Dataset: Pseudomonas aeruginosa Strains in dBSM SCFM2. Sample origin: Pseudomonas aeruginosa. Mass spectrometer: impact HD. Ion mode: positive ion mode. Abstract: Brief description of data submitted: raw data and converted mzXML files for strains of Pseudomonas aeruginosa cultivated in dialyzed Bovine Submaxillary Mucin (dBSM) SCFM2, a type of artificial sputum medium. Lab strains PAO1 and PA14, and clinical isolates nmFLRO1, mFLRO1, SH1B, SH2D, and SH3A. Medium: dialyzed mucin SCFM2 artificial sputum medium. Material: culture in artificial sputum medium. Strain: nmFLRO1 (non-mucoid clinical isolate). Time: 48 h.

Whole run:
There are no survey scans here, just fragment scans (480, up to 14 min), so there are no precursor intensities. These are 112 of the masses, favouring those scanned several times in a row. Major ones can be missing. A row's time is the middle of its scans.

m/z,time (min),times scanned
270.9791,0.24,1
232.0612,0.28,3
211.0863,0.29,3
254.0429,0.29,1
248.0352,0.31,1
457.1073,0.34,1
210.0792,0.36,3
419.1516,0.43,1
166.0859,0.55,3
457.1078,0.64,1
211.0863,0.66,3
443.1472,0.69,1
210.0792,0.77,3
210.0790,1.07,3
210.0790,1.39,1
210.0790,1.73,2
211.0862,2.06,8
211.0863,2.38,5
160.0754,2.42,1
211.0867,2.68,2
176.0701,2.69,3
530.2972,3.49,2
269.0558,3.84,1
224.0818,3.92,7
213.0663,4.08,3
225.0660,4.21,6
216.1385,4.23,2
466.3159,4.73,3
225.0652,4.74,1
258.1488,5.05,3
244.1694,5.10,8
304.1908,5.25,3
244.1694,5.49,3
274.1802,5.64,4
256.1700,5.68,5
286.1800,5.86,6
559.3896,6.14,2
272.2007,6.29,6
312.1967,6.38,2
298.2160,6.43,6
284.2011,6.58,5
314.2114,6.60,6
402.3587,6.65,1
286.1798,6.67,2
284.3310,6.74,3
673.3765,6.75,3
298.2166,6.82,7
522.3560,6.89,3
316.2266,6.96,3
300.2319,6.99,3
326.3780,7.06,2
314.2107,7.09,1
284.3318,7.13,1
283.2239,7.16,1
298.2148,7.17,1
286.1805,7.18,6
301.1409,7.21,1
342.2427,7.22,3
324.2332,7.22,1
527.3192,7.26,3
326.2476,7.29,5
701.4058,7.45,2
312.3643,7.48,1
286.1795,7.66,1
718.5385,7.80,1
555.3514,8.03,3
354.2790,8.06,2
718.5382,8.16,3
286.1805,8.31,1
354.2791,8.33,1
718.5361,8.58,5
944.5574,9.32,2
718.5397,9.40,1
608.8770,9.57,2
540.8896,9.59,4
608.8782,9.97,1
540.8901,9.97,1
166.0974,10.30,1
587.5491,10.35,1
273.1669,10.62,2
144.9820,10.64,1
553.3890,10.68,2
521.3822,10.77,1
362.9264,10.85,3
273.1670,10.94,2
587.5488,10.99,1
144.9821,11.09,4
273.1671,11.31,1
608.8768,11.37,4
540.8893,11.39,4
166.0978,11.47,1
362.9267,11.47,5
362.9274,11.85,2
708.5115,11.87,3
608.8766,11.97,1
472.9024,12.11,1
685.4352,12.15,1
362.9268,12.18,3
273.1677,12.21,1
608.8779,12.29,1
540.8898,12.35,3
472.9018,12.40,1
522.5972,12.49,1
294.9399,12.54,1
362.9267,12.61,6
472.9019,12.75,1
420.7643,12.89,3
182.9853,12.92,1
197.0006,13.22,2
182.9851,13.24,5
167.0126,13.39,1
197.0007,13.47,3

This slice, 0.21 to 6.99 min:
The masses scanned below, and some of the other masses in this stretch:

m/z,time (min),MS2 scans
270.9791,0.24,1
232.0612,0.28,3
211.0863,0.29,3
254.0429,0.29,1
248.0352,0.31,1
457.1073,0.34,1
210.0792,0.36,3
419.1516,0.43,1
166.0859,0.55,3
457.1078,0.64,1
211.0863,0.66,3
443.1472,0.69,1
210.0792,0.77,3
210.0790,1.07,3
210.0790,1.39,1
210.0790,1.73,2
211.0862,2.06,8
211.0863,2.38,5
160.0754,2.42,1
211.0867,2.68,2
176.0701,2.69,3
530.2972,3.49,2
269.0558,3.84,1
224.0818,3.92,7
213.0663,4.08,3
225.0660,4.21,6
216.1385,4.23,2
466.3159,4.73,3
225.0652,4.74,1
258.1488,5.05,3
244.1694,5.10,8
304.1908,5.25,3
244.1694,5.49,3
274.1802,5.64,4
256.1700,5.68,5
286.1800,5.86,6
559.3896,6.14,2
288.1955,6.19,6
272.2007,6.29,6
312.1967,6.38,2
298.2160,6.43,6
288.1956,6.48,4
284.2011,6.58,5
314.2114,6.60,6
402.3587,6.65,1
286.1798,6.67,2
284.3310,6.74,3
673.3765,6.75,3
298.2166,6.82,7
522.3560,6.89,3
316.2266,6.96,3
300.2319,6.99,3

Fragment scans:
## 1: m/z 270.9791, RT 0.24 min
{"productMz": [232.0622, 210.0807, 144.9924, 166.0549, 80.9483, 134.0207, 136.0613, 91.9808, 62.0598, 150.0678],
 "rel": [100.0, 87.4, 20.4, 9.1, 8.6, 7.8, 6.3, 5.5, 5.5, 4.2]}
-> Fragments with one fitting formula: 62.0598 C2H8NO+.

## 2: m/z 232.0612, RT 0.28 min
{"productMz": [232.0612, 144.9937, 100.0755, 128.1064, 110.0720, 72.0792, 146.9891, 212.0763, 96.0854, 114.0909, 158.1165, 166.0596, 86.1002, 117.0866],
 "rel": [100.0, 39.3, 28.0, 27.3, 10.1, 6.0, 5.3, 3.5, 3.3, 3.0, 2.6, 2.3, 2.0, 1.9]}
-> Likely 3[N-Morpholino]propane sulfonic acid, O=S(=O)(O)CCCN1CCOCC1 (C7H15NO4S, [M+Na]+). This scan alone may not settle the call.
Chance of each structure for C7H15NO4S [M+Na]+: 3[N-Morpholino]propane sulfonic acid, O=S(=O)(O)CCCN1CCOCC1: 87% | something else: 13%
Peak formulas, by exact mass: 232.0612 C7H15NNaO4S+ (precursor) | 144.9937 C3H6NaO3S+ (C4H9NO lost) | 128.1064 C7H14NO+ | 114.0909 C6H12NO+ | 100.0755 C5H10NO+ methylene-morpholinium

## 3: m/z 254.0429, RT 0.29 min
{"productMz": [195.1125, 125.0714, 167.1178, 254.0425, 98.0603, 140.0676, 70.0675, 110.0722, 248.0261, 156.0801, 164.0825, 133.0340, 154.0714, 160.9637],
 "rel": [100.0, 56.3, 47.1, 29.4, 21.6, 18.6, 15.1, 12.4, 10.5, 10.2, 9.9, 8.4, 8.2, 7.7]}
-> Comes out with scan 2, and the two masses fit one molecule, C7H15NO4S, as [M+Na]+ there and [M+2Na-H]+ here. From this scan alone: Fragments with one fitting formula: 125.0714 C6H9N2O+, 98.0603 C5H8NO+.

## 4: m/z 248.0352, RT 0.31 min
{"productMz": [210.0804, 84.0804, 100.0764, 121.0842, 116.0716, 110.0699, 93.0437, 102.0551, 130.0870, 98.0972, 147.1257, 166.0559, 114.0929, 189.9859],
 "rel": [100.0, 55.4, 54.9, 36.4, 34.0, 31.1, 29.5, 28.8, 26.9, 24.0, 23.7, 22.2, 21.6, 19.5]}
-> Appears at about the same time as scan 2, and the two masses fit one molecule, C7H15NO4S, as [M+Na]+ there and [M+K]+ here. Going by this scan only: Fragments with one fitting formula: 102.0551 C4H8NO2+, 84.0804 C5H10N+. Often a marker: 84.0804 (lysine or pipecolate immonium); isomers are possible.

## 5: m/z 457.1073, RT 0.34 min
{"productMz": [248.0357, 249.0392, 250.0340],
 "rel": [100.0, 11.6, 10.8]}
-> Elutes with scan 2, and together they fit one molecule, C7H15NO4S, as [M+Na]+ there and [2M+K]+ here. From this scan alone: Candidate ion formulas, none certain: C22H21N2O7S+ 0.10.

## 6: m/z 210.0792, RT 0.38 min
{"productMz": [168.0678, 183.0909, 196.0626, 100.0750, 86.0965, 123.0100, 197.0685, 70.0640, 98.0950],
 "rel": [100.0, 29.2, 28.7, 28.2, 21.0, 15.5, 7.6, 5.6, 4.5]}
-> Comes out with scan 2, and the two masses fit one molecule, C7H15NO4S, as [M+Na]+ there and [M+H]+ here. Best structure, with high confidence: 3[N-Morpholino]propane sulfonic acid, O=S(=O)(O)CCCN1CCOCC1 (C7H15NO4S, [M+H]+).
Chance of each structure for C7H15NO4S [M+H]+: 3[N-Morpholino]propane sulfonic acid, O=S(=O)(O)CCCN1CCOCC1: 96% | something else: 4%
Peak formulas, by exact mass: 196.0626 C6H14NO4S+ (CH2 lost) | 168.0678 C5H14NO3S+ (C2H2O lost) | 123.0100 C3H7O3S+ (C4H9NO lost) | 100.0750 C5H10NO+ methylene-morpholinium | 86.0965 C5H12N+

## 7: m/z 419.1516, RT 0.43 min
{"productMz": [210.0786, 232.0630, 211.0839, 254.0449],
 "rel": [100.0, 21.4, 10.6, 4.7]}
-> Likely 3[N-Morpholino]propane sulfonic acid, O=S(=O)(O)CCCN1CCOCC1 (C7H15NO4S, [2M+H]+). Another ion of the same compound would help confirm this.
Peak formulas, by exact mass: 210.0786 C7H16NO4S+

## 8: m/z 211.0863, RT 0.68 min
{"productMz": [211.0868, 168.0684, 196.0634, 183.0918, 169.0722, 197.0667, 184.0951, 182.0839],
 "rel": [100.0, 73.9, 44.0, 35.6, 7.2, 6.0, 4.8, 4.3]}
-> Level 2: Pyocyanin | C13H10N2O | [M+H]+ | Cn1c2cccc(=O)c-2nc2ccccc21 A positional isomer or stereoisomer could give the same spectrum.
Peak formulas, by exact mass: 211.0868 C13H11N2O+ (precursor) | 196.0634 C12H8N2O+• | 183.0918 C12H11N2+ (CO lost) | 168.0684 C11H8N2+•

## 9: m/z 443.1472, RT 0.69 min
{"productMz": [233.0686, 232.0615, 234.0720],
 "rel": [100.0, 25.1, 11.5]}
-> Appears at about the same time as scan 8, and together they fit one molecule, C13H10N2O, as [M+H]+ there and [2M+Na]+ here. Likely Pyocyanin, C[n+]1c2ccccc2nc2c([O-])cccc21 (C13H10N2O, [2M+Na]+). Another ion of the same compound would help confirm this.
Peak formulas, by exact mass: 233.0686 C13H10N2NaO+

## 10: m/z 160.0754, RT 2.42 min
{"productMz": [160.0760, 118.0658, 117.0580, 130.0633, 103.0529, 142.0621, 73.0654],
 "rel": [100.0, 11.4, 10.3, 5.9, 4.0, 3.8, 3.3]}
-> Ion C10H10NO+, likely [M+H]+ of C10H9NO; structure open. This scan alone may not settle the call.
Chance of each structure for C10H9NO [M+H]+: 5-methylindole-3-carboxaldehyde, Cc1ccc2[nH]cc(C=O)c2c1: 10% | something else: 90%
Peak formulas, by exact mass: 160.0760 C10H10NO+ (precursor) | 118.0658 C8H8N+ (C2H2O lost) | 117.0580 C8H7N+•

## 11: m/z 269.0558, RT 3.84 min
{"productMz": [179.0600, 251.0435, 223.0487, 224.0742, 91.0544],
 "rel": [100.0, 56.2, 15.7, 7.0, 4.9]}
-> Ion C14H9N2O4+, likely [M+H]+ of C14H8N2O4; structure open.
Chance of each structure for C14H8N2O4 [M+H]+: Phenazine-1,6-dicarboxylic acid, O=C(O)c1cccc2nc3c(C(=O)O)cccc3nc12: 15% | something else: 85%
Peak formulas, by exact mass: 179.0600 C12H7N2+ (C2H2O4 lost)

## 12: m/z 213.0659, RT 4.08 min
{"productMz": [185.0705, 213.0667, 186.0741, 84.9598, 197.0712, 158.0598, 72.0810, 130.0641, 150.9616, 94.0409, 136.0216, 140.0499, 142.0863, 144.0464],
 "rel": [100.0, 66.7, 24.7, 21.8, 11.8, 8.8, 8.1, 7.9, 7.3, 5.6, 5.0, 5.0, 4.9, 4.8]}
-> Ion C12H9N2O2+, likely [M+H]+ of C12H8N2O2; structure open.
Chance of each structure for C12H8N2O2 [M+H]+: 2-Amino-3H-phenoxazin-3-one, Nc1cc2nc3ccccc3oc-2cc1=O: 34% | something else: 66%
Peak formulas, by exact mass: 213.0667 C12H9N2O2+ (precursor) | 185.0705 C11H9N2O+ (CO lost) | 158.0598 C10H8NO+ (C2HNO lost) | 140.0499 C10H6N+ (C2H3NO2 lost) | 130.0641 C9H8N+ (C3HNO2 lost)

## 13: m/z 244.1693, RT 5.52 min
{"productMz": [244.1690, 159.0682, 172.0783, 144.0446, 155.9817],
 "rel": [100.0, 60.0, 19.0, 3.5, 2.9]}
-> Best structure, with high confidence: HHQ, CCCCCCCc1cc(=O)c2ccccc2[nH]1 (C16H21NO, [M+H]+).
Chance of each structure for C16H21NO [M+H]+: HHQ, CCCCCCCc1cc(=O)c2ccccc2[nH]1: 97% | something else: 3%
Peak formulas, by exact mass: 244.1690 C16H22NO+ (precursor) | 159.0682 C10H9NO+• | 144.0446 C9H6NO+

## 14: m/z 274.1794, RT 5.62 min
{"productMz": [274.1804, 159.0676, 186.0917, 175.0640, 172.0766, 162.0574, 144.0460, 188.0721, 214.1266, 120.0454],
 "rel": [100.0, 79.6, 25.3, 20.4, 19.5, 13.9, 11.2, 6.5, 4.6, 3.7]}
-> Tentative composition C17H24NO2+. This scan alone may not settle the call.
Chance of each structure for C17H23NO2 [M+H]+: 2-n-octyl-4-hydroxyquinoline N-oxide, CCCCCCCCc1cc(O)c2ccccc2[n+]1[O-]: 24% | 2-heptyl-1-methoxy-4(1H)-quinolinone, CCCCCCCc1cc(=O)c2ccccc2n1OC: 5% | 2-(8-hydroxyoctyl)-1H-quinolin-4-one, O=c1cc(CCCCCCCCO)[nH]c2ccccc12: 3% | something else: 68%
Peak formulas, by exact mass: 274.1804 C17H24NO2+ (precursor) | 186.0917 C12H12NO+ (C5H12O lost) | 159.0676 C10H9NO+•

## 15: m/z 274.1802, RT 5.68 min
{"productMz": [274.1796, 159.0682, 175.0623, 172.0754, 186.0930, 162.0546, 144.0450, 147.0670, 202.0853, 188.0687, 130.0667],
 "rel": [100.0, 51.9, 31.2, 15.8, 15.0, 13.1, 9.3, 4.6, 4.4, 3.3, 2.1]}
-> Ion C17H24NO2+, likely [M+H]+ of C17H23NO2; structure open.
Chance of each structure for C17H23NO2 [M+H]+: 2-n-octyl-4-hydroxyquinoline N-oxide, CCCCCCCCc1cc(O)c2ccccc2[n+]1[O-]: 48% | 2-heptyl-1-methoxy-4(1H)-quinolinone, CCCCCCCc1cc(=O)c2ccccc2n1OC: 5% | something else: 47%
Peak formulas, by exact mass: 274.1796 C17H24NO2+ (precursor) | 202.0853 C12H12NO2+ (C5H12 lost) | 175.0623 C10H9NO2+• | 172.0754 C11H10NO+ | 162.0546 C9H8NO2+ | 159.0682 C10H9NO+• | 144.0450 C9H6NO+

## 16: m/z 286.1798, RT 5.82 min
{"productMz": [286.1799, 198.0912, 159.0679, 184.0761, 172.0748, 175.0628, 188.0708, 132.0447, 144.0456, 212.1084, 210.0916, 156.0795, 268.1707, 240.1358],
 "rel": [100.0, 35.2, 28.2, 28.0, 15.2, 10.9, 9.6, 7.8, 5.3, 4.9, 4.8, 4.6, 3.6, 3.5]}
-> C18H23NO2, [M+H]+: CCCCCC=CCc1c(C)c(O)c2ccccc2[n+]1[O-] or an isomer (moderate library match).
Peak formulas, by exact mass: 286.1799 C18H24NO2+ (precursor) | 198.0912 C13H12NO+ (C5H12O lost) | 188.0708 C11H10NO2+ (C7H14 lost) | 184.0761 C12H10NO+ | 175.0628 C10H9NO2+• | 172.0748 C11H10NO+ | 159.0679 C10H9NO+• | 132.0447 C8H6NO+

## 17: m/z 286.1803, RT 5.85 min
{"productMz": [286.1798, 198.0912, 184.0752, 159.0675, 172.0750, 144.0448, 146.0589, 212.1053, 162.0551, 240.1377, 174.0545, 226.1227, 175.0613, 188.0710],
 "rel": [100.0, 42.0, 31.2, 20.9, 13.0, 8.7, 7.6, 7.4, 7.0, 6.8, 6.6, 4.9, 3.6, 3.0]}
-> [M+H]+ of C18H23NO2; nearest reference CCCCCC=CCc1c(C)c(O)c2ccccc2[n+]1[O-], or a close isomer.
Peak formulas, by exact mass: 286.1798 C18H24NO2+ (precursor) | 240.1377 C16H18NO+ (C2H6O lost) | 226.1227 C15H16NO+ (C3H8O lost) | 198.0912 C13H12NO+ (C5H12O lost) | 188.0710 C11H10NO2+ (C7H14 lost) | 184.0752 C12H10NO+ | 174.0545 C10H8NO2+ | 172.0750 C11H10NO+ | 162.0551 C9H8NO2+ | 159.0675 C10H9NO+• | 146.0589 C9H8NO+ | 144.0448 C9H6NO+

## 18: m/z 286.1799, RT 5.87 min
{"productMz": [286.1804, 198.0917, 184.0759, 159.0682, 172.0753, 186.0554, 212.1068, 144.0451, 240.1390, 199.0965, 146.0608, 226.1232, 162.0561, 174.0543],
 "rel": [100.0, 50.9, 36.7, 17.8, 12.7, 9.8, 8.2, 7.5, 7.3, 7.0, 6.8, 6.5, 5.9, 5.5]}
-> C18H23NO2, [M+H]+: CCCCCC=CCc1c(C)c(O)c2ccccc2[n+]1[O-] or an isomer (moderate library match).
Peak formulas, by exact mass: 286.1804 C18H24NO2+ (precursor) | 240.1390 C16H18NO+ (C2H6O lost) | 226.1232 C15H16NO+ (C3H8O lost) | 212.1068 C14H14NO+ (C4H10O lost) | 198.0917 C13H12NO+ (C5H12O lost) | 186.0554 C11H8NO2+ | 184.0759 C12H10NO+ | 174.0543 C10H8NO2+ | 172.0753 C11H10NO+ | 159.0682 C10H9NO+• | 146.0608 C9H8NO+ | 144.0451 C9H6NO+

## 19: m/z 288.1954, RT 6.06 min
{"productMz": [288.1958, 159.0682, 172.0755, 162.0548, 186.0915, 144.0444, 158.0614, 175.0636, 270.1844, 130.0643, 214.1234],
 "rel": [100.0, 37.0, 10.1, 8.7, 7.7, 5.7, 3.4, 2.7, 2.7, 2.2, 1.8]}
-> Ion formula C18H26NO2+; adduct and structure open. Class: Quinolines and derivatives.
Peak formulas, by exact mass: 288.1958 C18H26NO2+ (precursor) | 270.1844 C18H24NO+ (H2O lost) | 186.0915 C12H12NO+ | 172.0755 C11H10NO+ | 162.0548 C9H8NO2+ | 159.0682 C10H9NO+• | 144.0444 C9H6NO+ | 130.0643 C9H8N+

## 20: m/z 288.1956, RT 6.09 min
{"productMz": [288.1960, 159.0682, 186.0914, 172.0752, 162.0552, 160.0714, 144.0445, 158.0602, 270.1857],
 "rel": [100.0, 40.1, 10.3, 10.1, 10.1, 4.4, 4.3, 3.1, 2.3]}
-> Ion formula C18H26NO2+; adduct and structure open.
Peak formulas, by exact mass: 288.1960 C18H26NO2+ (precursor) | 270.1857 C18H24NO+ (H2O lost) | 186.0914 C12H12NO+ | 172.0752 C11H10NO+ | 162.0552 C9H8NO2+ | 159.0682 C10H9NO+• | 158.0602 C10H8NO+ | 144.0445 C9H6NO+

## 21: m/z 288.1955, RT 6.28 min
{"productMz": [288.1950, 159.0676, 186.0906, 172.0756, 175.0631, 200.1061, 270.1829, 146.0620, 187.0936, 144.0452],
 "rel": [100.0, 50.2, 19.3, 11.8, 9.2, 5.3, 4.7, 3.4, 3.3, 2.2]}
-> Ion formula C18H26NO2+; adduct and structure open.
Peak formulas, by exact mass: 288.1950 C18H26NO2+ (precursor) | 200.1061 C13H14NO+ (C5H12O lost) | 186.0906 C12H12NO+ | 175.0631 C10H9NO2+• | 172.0756 C11H10NO+ | 159.0676 C10H9NO+• | 144.0452 C9H6NO+

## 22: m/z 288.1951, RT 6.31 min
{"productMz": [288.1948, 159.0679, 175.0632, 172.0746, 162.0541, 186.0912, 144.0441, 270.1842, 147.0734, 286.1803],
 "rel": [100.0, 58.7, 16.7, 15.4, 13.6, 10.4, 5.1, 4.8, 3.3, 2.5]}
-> Ion formula C18H26NO2+; adduct and structure open.
Peak formulas, by exact mass: 288.1948 C18H26NO2+ (precursor) | 270.1842 C18H24NO+ (H2O lost) | 186.0912 C12H12NO+ | 175.0632 C10H9NO2+• | 172.0746 C11H10NO+ | 162.0541 C9H8NO2+ | 159.0679 C10H9NO+• | 144.0441 C9H6NO+

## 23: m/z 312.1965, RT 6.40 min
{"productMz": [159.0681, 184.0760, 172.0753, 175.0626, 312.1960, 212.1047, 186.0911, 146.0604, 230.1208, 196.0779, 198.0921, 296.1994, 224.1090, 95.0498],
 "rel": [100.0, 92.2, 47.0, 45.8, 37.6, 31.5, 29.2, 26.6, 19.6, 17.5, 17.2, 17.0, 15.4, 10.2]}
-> Candidate ion formulas, none certain: C20H26NO2+ 0.67. If right, neutral C20H25NO2, [M+H]+. Under C20H26NO2+: assigned ions: 186.0911 C12H12NO+, 184.0760 C12H10NO+, 172.0753 C11H10NO+, 146.0604 C9H8NO+, 95.0498 C6H7O+. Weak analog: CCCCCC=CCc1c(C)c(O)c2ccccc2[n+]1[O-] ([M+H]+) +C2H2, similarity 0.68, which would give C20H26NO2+.

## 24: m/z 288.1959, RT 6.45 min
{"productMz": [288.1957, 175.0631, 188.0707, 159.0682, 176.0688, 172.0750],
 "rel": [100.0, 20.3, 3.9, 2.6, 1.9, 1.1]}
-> Ion formula C18H26NO2+; adduct and structure open.
Peak formulas, by exact mass: 288.1957 C18H26NO2+ (precursor) | 188.0707 C11H10NO2+ | 175.0631 C10H9NO2+• | 172.0750 C11H10NO+ | 159.0682 C10H9NO+•

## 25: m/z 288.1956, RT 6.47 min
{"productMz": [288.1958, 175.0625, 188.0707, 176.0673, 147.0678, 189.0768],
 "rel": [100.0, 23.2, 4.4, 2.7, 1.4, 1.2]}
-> Ion formula C18H26NO2+; adduct and structure open. Class: Quinolines and derivatives.
Peak formulas, by exact mass: 288.1958 C18H26NO2+ (precursor) | 188.0707 C11H10NO2+ | 175.0625 C10H9NO2+•

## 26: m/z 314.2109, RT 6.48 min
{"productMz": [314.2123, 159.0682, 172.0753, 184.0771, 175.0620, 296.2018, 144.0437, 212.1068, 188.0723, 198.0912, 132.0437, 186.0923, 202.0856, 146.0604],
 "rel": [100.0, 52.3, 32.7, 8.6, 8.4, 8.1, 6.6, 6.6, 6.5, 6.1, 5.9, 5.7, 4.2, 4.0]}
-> Level 3: related to the [M+H]+ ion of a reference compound, CCCCCC=CCc1c(C)c(O)c2ccccc2[n+]1[O-], with +C2H4 (+28.0313 Da). Likely C20H27NO2, observed as [M+H]+. The link is tentative.
Peak formulas, by exact mass: 314.2123 C20H28NO2+ (precursor) | 212.1068 C14H14NO+ | 202.0856 C12H12NO2+ | 198.0912 C13H12NO+ | 175.0620 C10H9NO2+• | 172.0753 C11H10NO+ | 159.0682 C10H9NO+• | 146.0604 C9H8NO+ | 144.0437 C9H6NO+ | 132.0437 C8H6NO+

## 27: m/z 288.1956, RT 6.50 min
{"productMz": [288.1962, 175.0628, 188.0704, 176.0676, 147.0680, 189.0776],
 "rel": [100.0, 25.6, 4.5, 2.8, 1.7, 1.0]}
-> Ion formula C18H26NO2+; adduct and structure open. Class: Quinolines and derivatives.
Peak formulas, by exact mass: 288.1962 C18H26NO2+ (precursor) | 188.0704 C11H10NO2+ | 175.0628 C10H9NO2+•

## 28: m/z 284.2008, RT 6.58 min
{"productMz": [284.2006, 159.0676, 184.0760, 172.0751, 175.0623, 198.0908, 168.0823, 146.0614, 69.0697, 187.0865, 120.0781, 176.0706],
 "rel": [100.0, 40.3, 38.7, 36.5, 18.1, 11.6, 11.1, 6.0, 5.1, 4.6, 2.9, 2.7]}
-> C19H26NO+ fits the precursor's mass; [M+H]+ of C19H25NO. Structure not assigned.
Peak formulas, by exact mass: 284.2006 C19H26NO+ (precursor) | 198.0908 C13H12NO+ (C6H14 lost) | 184.0760 C12H10NO+ | 172.0751 C11H10NO+ | 159.0676 C10H9NO+• | 69.0697 C5H9+

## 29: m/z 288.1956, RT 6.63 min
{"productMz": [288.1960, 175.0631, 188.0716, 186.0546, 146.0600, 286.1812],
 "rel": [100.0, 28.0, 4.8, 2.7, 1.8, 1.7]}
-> Ion formula C18H26NO2+; adduct and structure open.
Peak formulas, by exact mass: 288.1960 C18H26NO2+ (precursor) | 175.0631 C10H9NO2+• | 146.0600 C9H8NO+

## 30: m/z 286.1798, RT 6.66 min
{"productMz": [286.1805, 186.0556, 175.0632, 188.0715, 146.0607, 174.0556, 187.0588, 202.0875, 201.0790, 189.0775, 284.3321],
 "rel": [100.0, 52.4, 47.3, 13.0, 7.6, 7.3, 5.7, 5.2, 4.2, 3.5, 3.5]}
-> Tentative composition C18H24NO2+. Another ion of the same compound would help confirm this.
Peak formulas, by exact mass: 286.1805 C18H24NO2+ (precursor) | 186.0556 C11H8NO2+ | 175.0632 C10H9NO2+• | 174.0556 C10H8NO2+ | 146.0607 C9H8NO+

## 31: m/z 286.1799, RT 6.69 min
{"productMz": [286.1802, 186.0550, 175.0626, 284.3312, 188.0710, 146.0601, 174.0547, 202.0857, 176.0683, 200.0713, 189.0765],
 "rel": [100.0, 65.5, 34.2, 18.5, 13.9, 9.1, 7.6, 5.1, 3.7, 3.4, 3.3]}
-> Ion C18H24NO2+, likely [M+H]+ of C18H23NO2; structure open.
Peak formulas, by exact mass: 286.1802 C18H24NO2+ (precursor) | 202.0857 C12H12NO2+ (C6H12 lost) | 200.0713 C12H10NO2+ (C6H14 lost) | 188.0710 C11H10NO2+ (C7H14 lost) | 186.0550 C11H8NO2+ | 175.0626 C10H9NO2+• | 174.0547 C10H8NO2+ | 146.0601 C9H8NO+

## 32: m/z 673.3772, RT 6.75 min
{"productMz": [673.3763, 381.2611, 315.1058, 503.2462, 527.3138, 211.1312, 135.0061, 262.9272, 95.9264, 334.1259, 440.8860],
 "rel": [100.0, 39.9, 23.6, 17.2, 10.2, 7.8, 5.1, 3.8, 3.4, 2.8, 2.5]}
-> Ion C32H58NaO13+, likely [M+Na]+ of C32H58O13; structure open.
Chance of each structure for C32H58O13 [M+Na]+: Rha-Rha-C10-C10, CCCCCCCC(CC(=O)O)OC(=O)CC(CCCCCCC)OC1OC(C)C(O)C(O)C1OC1OC(C)C(O)C(O)C1O: 21% | CCCCCCCC(CC(=O)O)OC(=O)CC(CCCCCCC)OC1OC(C)C(O)C(OC2OC(C)C(O)C(O)C2O)C1O: 11% | CCCCCCCC(CC(=O)O)OC(=O)CC(CCCCCCC)OC1(OC2OC(C)C(O)C(O)C2O)COC(C)C(O)C1O: 3% | something else: 65%
Peak formulas, by exact mass: 673.3763 C32H58NaO13+ (precursor) | 381.2611 C20H38NaO5+

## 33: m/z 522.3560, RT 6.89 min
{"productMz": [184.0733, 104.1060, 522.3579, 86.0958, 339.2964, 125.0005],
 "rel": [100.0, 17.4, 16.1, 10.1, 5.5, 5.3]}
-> Fragments are those of a lysophosphatidylcholine. Mass fits LPC 18:1, C26H52NO7P, as [M+H]+.
Peak formulas, by exact mass: 522.3579 C26H53NO7P+ (precursor) | 184.0733 C5H15NO4P+ | 125.0005 C2H6O4P+ | 104.1060 C5H14NO+ | 86.0958 C5H12N+

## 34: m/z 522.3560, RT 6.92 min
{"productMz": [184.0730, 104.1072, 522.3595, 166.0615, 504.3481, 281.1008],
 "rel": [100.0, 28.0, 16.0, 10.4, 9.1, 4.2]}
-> Fragments are those of a lysophosphatidylcholine. Mass fits LPC 18:1, C26H52NO7P, as [M+H]+.
Peak formulas, by exact mass: 522.3595 C26H53NO7P+ (precursor) | 184.0730 C5H15NO4P+ | 166.0615 C5H13NO3P+ | 104.1072 C5H14NO+

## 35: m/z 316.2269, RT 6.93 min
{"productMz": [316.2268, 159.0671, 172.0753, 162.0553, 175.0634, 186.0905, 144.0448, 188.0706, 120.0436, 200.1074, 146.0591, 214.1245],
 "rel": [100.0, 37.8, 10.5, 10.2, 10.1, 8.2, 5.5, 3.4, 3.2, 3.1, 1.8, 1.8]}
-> Ion C20H30NO2+, likely [M+H]+ of C20H29NO2; structure open. Class: Quinolines and derivatives.
Chance of each structure for C20H29NO2 [M+H]+: CCCCCCCCCCCc1cc(O)c2ccccc2[n+]1[O-] (in silico): 13% | something else: 87%
Peak formulas, by exact mass: 316.2268 C20H30NO2+ (precursor) | 200.1074 C13H14NO+ | 188.0706 C11H10NO2+ | 186.0905 C12H12NO+ | 175.0634 C10H9NO2+• | 172.0753 C11H10NO+ | 162.0553 C9H8NO2+ | 159.0671 C10H9NO+• | 146.0591 C9H8NO+ | 144.0448 C9H6NO+ | 120.0436 C7H6NO+

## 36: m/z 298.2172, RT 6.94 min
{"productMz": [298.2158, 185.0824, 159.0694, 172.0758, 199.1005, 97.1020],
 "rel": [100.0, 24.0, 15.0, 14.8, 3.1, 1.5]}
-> Ion C20H28NO+, likely [M+H]+ of C20H27NO; structure open.
Chance of each structure for C20H27NO [M+H]+: 2-[(E)-undec-1-enyl]-1H-quinolin-4-one, CCCCCCCCCC=Cc1cc(O)c2ccccc2n1: 14% | something else: 86%
Peak formulas, by exact mass: 298.2158 C20H28NO+ (precursor) | 185.0824 C12H11NO+• | 172.0758 C11H10NO+ | 97.1020 C7H13+

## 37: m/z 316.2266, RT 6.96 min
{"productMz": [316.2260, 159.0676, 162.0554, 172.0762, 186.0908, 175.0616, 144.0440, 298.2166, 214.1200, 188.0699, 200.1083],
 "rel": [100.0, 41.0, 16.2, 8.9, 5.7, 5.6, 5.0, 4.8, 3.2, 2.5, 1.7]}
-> Ion C20H30NO2+, likely [M+H]+ of C20H29NO2; structure open. Class: Quinolines and derivatives.
Chance of each structure for C20H29NO2 [M+H]+: CCCCCCCCCCCc1cc(O)c2ccccc2[n+]1[O-] (in silico): 13% | something else: 87%
Peak formulas, by exact mass: 316.2260 C20H30NO2+ (precursor) | 298.2166 C20H28NO+ (H2O lost) | 188.0699 C11H10NO2+ | 186.0908 C12H12NO+ | 175.0616 C10H9NO2+• | 172.0762 C11H10NO+ | 162.0554 C9H8NO2+ | 159.0676 C10H9NO+• | 144.0440 C9H6NO+

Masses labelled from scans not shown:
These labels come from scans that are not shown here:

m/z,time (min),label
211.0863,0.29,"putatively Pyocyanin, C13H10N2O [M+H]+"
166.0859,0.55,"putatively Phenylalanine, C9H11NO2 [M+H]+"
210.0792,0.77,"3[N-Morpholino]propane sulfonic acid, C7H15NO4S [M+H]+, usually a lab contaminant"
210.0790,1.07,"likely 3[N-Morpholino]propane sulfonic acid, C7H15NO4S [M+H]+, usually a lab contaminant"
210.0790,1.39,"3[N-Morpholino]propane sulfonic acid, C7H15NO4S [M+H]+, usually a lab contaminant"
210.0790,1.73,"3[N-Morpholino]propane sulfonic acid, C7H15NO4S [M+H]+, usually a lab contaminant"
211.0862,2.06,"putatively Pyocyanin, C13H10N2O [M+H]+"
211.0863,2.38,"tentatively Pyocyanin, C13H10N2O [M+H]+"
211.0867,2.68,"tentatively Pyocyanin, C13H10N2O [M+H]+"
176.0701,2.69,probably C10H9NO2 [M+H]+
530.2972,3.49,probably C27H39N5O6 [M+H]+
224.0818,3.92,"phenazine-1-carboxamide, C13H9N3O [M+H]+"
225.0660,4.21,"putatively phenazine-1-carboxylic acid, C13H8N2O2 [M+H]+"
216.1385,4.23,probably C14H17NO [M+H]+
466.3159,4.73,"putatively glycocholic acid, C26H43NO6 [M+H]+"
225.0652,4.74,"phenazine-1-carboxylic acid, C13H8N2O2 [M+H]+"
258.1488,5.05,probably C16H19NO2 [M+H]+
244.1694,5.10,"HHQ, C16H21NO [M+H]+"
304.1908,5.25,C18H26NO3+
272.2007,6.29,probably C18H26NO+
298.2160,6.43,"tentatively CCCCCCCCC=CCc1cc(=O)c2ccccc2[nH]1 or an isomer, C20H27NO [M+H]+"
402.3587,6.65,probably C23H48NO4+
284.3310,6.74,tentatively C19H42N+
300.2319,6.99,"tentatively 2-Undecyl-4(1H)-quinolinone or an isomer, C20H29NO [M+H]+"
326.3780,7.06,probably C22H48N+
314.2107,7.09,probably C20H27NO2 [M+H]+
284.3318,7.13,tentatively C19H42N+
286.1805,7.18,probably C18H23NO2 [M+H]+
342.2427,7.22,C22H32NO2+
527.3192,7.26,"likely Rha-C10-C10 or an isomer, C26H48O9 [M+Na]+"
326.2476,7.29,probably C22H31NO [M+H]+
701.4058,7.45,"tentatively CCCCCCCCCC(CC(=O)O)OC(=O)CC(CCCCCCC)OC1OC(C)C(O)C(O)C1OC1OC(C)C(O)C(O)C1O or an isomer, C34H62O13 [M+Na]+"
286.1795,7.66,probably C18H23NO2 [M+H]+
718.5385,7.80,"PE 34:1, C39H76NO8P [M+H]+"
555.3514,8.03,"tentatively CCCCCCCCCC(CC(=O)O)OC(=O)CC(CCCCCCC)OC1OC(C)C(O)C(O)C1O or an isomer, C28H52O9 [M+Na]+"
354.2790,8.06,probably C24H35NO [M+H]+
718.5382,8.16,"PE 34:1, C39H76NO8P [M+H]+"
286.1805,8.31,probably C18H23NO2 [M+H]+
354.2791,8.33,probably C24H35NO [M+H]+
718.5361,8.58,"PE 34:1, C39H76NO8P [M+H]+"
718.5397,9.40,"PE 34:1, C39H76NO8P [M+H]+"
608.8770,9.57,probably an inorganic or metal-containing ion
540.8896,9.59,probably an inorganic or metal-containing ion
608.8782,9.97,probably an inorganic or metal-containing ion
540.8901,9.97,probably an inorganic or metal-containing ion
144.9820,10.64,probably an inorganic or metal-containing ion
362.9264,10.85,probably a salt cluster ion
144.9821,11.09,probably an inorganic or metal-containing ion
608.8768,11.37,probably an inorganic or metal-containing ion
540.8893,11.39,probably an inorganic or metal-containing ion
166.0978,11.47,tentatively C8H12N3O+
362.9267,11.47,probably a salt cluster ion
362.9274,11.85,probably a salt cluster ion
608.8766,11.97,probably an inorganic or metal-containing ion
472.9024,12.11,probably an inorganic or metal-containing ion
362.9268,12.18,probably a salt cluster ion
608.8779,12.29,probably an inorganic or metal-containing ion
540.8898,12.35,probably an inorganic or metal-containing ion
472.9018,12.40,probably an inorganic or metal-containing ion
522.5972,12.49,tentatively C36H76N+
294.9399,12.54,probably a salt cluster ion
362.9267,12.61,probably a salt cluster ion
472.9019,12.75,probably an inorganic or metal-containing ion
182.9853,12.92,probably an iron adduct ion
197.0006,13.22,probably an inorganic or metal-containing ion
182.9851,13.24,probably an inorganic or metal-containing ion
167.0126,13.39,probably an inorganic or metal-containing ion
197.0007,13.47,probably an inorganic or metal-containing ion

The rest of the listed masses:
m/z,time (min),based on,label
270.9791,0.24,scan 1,unknown
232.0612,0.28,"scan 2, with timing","probably [M+Na]+ of the molecule that gives 210.0792 (3[N-Morpholino]propane sulfonic acid), usually a lab contaminant"
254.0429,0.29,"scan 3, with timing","probably [M+2Na-H]+ of the molecule that gives 210.0792 (3[N-Morpholino]propane sulfonic acid), usually a lab contaminant"
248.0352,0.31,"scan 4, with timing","probably [M+K]+ of the molecule that gives 210.0792 (3[N-Morpholino]propane sulfonic acid), usually a lab contaminant"
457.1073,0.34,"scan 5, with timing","probably [2M+K]+ of the molecule that gives 210.0792 (3[N-Morpholino]propane sulfonic acid), usually a lab contaminant"
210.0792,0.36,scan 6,"3[N-Morpholino]propane sulfonic acid, C7H15NO4S [M+H]+, usually a lab contaminant"
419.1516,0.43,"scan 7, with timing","probably [2M+H]+ of the molecule that gives 210.0792 (3[N-Morpholino]propane sulfonic acid), usually a lab contaminant"
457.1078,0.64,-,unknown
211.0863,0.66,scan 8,"putatively Pyocyanin, C13H10N2O [M+H]+"
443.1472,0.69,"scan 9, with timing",probably [2M+Na]+ of the molecule that gives 211.0863 (putatively Pyocyanin)
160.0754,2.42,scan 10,probably C10H9NO [M+H]+
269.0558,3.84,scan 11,probably C14H8N2O4 [M+H]+
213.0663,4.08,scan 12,probably C12H8N2O2 [M+H]+
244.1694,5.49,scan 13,"HHQ, C16H21NO [M+H]+"
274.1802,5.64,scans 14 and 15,probably C17H23NO2 [M+H]+
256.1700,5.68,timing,probably [M+H-H2O]+ of the molecule that gives 274.1802 (C17H23NO2)
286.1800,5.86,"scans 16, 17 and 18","tentatively CCCCCC=CCc1c(C)c(O)c2ccccc2[n+]1[O-] or an isomer, C18H23NO2 [M+H]+"
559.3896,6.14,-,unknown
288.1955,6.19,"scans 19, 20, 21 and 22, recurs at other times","C18H26NO2+ (perhaps background, or a peak's tail)"
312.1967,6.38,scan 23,unknown
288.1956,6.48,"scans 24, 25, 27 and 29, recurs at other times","C18H26NO2+ (perhaps background, or a peak's tail)"
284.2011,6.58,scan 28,probably C19H25NO [M+H]+
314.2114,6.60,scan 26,probably C20H27NO2 [M+H]+
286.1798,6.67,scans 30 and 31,probably C18H23NO2 [M+H]+
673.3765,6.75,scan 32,probably C32H58O13 [M+Na]+
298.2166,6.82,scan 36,probably C20H27NO [M+H]+
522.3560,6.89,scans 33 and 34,"LPC 18:1, C26H52NO7P [M+H]+"
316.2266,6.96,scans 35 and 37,probably C20H29NO2 [M+H]+
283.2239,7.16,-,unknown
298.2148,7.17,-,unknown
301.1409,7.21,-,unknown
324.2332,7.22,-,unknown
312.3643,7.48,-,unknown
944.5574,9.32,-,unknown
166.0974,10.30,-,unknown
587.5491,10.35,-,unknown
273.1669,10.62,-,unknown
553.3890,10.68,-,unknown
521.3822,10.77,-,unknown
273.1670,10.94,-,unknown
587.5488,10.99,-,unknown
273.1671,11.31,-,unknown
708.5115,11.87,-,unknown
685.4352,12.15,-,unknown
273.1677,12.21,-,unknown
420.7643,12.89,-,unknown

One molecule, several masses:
- At 0.36 min, 6 masses probably come from one molecule, 3[N-Morpholino]propane sulfonic acid (C7H15NO4S), usually a lab contaminant: 210.0792 [M+H]+, 232.0612 [M+Na]+, 248.0352 [M+K]+, 254.0429 [M+2Na-H]+, 419.1516 [2M+H]+ and 457.1073 [2M+K]+.
- At 0.66 min, 2 masses probably come from one molecule, putatively Pyocyanin (C13H10N2O): 211.0863 [M+H]+ and 443.1472 [2M+Na]+.
- At 5.64 min, 2 masses probably come from one molecule, C17H23NO2: 274.1802 [M+H]+ and 256.1700 [M+H-H2O]+.